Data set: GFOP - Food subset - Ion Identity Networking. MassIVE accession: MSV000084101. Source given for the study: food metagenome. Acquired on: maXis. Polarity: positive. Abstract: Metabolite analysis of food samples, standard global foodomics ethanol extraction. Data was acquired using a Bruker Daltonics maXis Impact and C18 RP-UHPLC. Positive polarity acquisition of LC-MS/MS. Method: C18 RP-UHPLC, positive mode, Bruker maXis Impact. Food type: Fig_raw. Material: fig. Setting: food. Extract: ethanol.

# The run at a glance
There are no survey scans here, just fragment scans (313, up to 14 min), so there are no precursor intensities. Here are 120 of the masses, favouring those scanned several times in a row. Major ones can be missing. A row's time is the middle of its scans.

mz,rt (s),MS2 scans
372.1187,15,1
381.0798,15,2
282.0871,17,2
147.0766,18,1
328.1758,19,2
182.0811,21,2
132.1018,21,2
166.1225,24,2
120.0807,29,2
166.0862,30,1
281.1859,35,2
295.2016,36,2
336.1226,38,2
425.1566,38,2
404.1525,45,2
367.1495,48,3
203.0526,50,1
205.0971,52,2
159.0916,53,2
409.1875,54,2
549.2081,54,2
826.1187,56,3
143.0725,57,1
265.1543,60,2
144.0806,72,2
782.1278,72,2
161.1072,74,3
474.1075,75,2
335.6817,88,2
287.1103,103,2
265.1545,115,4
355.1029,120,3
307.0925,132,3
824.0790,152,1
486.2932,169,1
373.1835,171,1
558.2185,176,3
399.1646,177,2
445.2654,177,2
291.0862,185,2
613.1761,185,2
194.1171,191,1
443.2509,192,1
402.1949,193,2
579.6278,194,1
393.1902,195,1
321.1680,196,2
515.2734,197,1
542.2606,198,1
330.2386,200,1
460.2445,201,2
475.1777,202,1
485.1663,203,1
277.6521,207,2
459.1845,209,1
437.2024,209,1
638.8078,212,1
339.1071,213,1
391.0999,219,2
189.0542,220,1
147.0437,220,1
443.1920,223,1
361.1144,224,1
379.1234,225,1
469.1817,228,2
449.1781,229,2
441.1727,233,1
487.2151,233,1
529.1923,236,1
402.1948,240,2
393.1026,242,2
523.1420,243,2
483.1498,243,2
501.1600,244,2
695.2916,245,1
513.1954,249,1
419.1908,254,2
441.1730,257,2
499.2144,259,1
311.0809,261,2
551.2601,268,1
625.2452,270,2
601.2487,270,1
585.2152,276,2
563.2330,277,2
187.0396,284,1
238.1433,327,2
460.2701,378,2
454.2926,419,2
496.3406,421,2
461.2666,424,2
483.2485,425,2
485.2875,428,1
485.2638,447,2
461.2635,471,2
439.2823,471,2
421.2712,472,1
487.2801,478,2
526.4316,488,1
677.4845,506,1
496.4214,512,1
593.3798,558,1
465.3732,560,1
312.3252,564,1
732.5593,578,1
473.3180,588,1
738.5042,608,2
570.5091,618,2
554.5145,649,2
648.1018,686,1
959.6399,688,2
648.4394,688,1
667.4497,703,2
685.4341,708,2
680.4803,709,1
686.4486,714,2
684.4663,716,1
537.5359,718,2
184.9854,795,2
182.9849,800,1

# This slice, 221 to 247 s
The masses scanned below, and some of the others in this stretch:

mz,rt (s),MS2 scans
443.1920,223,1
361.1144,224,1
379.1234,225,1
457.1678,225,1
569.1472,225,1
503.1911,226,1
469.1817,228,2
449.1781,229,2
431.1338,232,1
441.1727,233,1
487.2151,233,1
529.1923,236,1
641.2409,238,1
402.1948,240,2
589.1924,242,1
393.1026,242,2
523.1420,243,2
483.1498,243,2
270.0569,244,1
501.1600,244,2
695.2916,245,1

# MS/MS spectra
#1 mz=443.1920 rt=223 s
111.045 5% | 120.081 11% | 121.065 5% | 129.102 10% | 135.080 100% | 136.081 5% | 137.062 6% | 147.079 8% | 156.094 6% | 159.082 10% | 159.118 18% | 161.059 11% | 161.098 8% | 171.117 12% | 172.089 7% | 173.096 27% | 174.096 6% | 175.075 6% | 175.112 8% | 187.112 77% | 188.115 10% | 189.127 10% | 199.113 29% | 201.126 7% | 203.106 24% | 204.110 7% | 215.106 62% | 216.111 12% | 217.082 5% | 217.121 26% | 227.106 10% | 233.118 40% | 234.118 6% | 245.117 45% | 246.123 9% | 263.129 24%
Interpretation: Level 2: C21H30O10 | [M+H]+ | CC(C=CC1(O)C(C)=CC(=O)CC1(C)COC1OC(CO)C(O)C(O)C1O)=CC(=O)O No standard was run, so an isomer is possible.

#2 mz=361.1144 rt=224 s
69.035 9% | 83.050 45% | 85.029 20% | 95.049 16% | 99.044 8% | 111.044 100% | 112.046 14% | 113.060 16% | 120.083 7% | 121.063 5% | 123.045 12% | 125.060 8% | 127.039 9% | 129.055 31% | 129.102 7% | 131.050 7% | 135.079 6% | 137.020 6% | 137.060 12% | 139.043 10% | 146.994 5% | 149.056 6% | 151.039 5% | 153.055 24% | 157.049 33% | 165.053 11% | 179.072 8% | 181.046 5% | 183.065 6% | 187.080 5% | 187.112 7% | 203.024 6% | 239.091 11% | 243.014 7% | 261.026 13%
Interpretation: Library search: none. No formula scored well. Small ions: 153.055 C8H9O3+, 129.055 C6H9O3+, 111.044 C6H7O2+, 95.049 C6H7O+, 85.029 C4H5O2+.

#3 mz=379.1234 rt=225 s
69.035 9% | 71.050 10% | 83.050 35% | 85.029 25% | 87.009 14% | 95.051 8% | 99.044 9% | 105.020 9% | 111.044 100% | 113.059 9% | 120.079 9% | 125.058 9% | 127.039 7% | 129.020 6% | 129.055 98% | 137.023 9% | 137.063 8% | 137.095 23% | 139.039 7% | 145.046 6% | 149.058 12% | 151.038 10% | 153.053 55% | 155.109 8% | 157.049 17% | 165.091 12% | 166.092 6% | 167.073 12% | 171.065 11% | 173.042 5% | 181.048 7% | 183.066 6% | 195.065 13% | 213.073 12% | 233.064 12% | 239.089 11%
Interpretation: Tentative composition C15H23O11+.

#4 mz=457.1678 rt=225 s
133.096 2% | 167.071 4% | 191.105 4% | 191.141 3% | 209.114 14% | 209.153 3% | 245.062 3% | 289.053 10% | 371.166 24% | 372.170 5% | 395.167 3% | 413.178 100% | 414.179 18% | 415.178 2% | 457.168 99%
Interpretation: C19H30NaO11+; most likely C19H30O11 as [M+Na]+. No structure assigned.

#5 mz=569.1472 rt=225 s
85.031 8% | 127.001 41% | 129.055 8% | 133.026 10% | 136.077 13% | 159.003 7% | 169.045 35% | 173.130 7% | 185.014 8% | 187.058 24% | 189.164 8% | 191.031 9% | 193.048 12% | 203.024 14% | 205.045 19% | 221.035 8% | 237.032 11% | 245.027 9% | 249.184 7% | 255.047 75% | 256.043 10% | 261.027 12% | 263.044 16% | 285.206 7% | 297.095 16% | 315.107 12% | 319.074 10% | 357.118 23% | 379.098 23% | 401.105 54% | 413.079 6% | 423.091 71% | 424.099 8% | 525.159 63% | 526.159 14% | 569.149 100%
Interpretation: C23H30NaO15+; most likely C23H30O15 as [M+Na]+. No structure assigned.

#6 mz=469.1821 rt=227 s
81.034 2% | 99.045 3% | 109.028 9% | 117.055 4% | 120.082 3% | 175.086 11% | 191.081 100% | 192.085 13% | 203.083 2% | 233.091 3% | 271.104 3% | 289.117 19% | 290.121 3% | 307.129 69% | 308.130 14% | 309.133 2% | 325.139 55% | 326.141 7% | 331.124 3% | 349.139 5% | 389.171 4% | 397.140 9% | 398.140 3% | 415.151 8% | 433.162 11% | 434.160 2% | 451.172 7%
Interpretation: Tentative composition C21H29N2O10+.

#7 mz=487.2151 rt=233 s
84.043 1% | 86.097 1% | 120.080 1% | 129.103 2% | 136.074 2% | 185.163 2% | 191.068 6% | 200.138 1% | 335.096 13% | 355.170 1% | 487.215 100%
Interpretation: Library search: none. No formula scored well. Small ions: 120.080 C8H10N+, 86.097 C5H12N+.

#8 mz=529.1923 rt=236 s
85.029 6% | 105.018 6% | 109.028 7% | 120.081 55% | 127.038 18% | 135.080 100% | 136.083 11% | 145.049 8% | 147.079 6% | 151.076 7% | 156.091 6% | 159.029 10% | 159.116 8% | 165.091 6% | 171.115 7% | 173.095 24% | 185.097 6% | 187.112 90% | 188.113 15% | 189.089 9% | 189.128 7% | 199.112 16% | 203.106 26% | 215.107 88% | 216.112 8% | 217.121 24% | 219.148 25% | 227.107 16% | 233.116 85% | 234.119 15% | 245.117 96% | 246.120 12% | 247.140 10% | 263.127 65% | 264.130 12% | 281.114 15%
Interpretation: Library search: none. No formula scored well. Small ions: 151.076 C9H11O2+, 120.081 C8H10N+, 109.028 C6H5O2+, 105.018 C3H5O4+, 85.029 C4H5O2+. Often a marker: 120.081 (phenylalanine immonium); isomers are possible.

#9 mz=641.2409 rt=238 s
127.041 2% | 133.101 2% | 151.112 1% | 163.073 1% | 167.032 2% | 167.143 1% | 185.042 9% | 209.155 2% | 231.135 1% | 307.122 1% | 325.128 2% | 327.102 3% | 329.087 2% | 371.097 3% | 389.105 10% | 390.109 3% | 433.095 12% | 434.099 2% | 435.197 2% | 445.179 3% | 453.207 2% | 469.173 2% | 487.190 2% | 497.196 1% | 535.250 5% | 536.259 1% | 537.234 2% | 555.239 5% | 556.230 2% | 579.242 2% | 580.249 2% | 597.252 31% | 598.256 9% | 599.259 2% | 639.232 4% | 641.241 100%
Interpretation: C28H42NaO15+; most likely C28H42O15 as [M+Na]+. No structure assigned.
Chance of each structure for C28H42O15 [M+Na]+: 17% CC(CCC1C(CO)=CC(=O)CC1(C)C)OC1OC(COC(=O)CC(=O)O)C(O)C(OC(=O)CC(C)(O)CC(=O)O)C1O | 83% not listed

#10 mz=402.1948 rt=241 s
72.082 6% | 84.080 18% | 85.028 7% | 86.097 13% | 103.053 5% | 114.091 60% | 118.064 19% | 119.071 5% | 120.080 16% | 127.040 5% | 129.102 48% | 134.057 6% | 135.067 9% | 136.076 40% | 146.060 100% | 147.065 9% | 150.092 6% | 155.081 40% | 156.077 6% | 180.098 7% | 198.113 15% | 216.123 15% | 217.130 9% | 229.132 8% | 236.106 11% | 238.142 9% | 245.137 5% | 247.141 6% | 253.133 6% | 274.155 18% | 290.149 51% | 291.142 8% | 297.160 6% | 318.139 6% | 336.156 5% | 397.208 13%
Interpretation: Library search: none. No formula scored well. Small ions: 136.076 C8H10NO+, 129.102 C6H13N2O+, 120.080 C8H10N+, 86.097 C5H12N+, 85.028 C4H5O2+. Often a marker: 136.076 (tyrosine immonium), 120.080 (phenylalanine immonium); isomers are possible.

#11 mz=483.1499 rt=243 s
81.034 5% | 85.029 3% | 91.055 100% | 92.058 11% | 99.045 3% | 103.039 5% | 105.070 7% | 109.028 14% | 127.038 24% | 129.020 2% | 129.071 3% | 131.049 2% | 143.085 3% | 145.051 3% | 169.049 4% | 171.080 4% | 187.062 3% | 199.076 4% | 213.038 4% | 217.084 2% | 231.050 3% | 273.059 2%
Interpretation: The ion is C22H27O12+.
Chance of each structure for C22H26O12 [M+H]+: 11% CC(=O)OC1C(COC(=O)CC(=O)O)OC(OCc2ccccc2)C(OC(C)=O)C1OC(C)=O (in silico) | 5% CC(=O)OCC1OC(OC(=O)OCc2ccccc2)C(OC(C)=O)C(OC(C)=O)C1OC(C)=O | 84% not listed

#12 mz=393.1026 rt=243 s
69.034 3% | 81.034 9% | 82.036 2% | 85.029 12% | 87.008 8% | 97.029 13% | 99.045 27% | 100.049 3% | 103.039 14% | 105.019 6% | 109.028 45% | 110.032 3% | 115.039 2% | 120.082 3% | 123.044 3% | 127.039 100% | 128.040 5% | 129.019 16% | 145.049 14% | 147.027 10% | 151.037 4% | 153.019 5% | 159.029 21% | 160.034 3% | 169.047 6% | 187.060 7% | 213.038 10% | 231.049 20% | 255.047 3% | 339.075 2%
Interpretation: The ion is C15H21O12+.

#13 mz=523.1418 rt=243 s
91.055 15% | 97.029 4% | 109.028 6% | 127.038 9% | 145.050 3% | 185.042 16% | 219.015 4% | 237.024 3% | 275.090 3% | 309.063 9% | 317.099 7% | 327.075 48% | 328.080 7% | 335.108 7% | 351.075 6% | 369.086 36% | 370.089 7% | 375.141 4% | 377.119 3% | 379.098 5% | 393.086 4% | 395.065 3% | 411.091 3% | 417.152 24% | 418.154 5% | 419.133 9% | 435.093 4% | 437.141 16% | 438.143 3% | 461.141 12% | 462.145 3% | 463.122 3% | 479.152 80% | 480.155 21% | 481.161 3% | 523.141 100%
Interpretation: C22H28NaO13+; most likely C22H28O13 as [M+Na]+. No structure assigned.

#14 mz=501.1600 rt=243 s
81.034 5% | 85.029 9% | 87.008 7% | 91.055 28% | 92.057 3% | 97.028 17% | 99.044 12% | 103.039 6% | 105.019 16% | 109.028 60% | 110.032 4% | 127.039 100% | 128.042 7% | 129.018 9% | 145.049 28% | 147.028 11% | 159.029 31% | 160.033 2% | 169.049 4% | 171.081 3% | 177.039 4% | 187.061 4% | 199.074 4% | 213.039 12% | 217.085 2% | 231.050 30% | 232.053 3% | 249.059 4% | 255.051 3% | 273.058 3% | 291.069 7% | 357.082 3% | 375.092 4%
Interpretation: Appears at about the same time as scan 13, and together they fit one molecule, C22H28O13, as [M+Na]+ there and [M+H]+ here. So this ion is probably C22H29O13+.

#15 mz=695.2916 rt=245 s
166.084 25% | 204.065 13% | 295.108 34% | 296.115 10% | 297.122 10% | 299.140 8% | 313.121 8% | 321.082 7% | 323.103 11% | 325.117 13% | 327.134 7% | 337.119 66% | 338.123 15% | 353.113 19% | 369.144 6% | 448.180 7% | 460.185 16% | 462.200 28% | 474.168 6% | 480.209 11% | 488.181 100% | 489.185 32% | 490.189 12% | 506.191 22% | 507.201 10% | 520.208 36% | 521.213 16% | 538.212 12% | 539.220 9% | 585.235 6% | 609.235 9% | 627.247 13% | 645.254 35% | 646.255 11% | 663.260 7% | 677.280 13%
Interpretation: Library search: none. Ranked ion formulas (unconfirmed): C35H43N4O11+, score 0.15. Mass differences fit H2O to 677.280.

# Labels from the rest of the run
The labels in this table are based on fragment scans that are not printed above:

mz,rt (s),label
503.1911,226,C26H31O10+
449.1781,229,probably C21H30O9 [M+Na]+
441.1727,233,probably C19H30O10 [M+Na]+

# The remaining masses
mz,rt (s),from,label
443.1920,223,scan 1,"putatively CC(C=CC1(O)C(C)=CC(=O)CC1(C)COC1OC(CO)C(O)C(O)C1O)=CC(=O)O or an isomer, C21H30O10 [M+H]+"
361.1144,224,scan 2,not assigned
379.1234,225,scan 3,tentatively C15H23O11+
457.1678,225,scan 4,probably C19H30O11 [M+Na]+
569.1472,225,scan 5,probably C23H30O15 [M+Na]+
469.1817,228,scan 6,tentatively C21H29N2O10+
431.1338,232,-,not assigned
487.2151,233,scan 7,not assigned
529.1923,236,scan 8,not assigned
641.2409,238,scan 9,probably C28H42O15 [M+Na]+
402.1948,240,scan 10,not assigned
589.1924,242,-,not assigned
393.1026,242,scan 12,C15H21O12+
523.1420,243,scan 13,probably C22H28O13 [M+Na]+
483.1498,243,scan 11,C22H27O12+
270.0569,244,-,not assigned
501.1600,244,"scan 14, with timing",probably [M+H]+ of the molecule that gives 523.1420 (C22H28O13)
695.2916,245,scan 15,not assigned

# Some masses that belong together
- At 243 s, 2 masses probably come from one molecule, C22H28O13: 523.1420 [M+Na]+ and 501.1600 [M+H]+.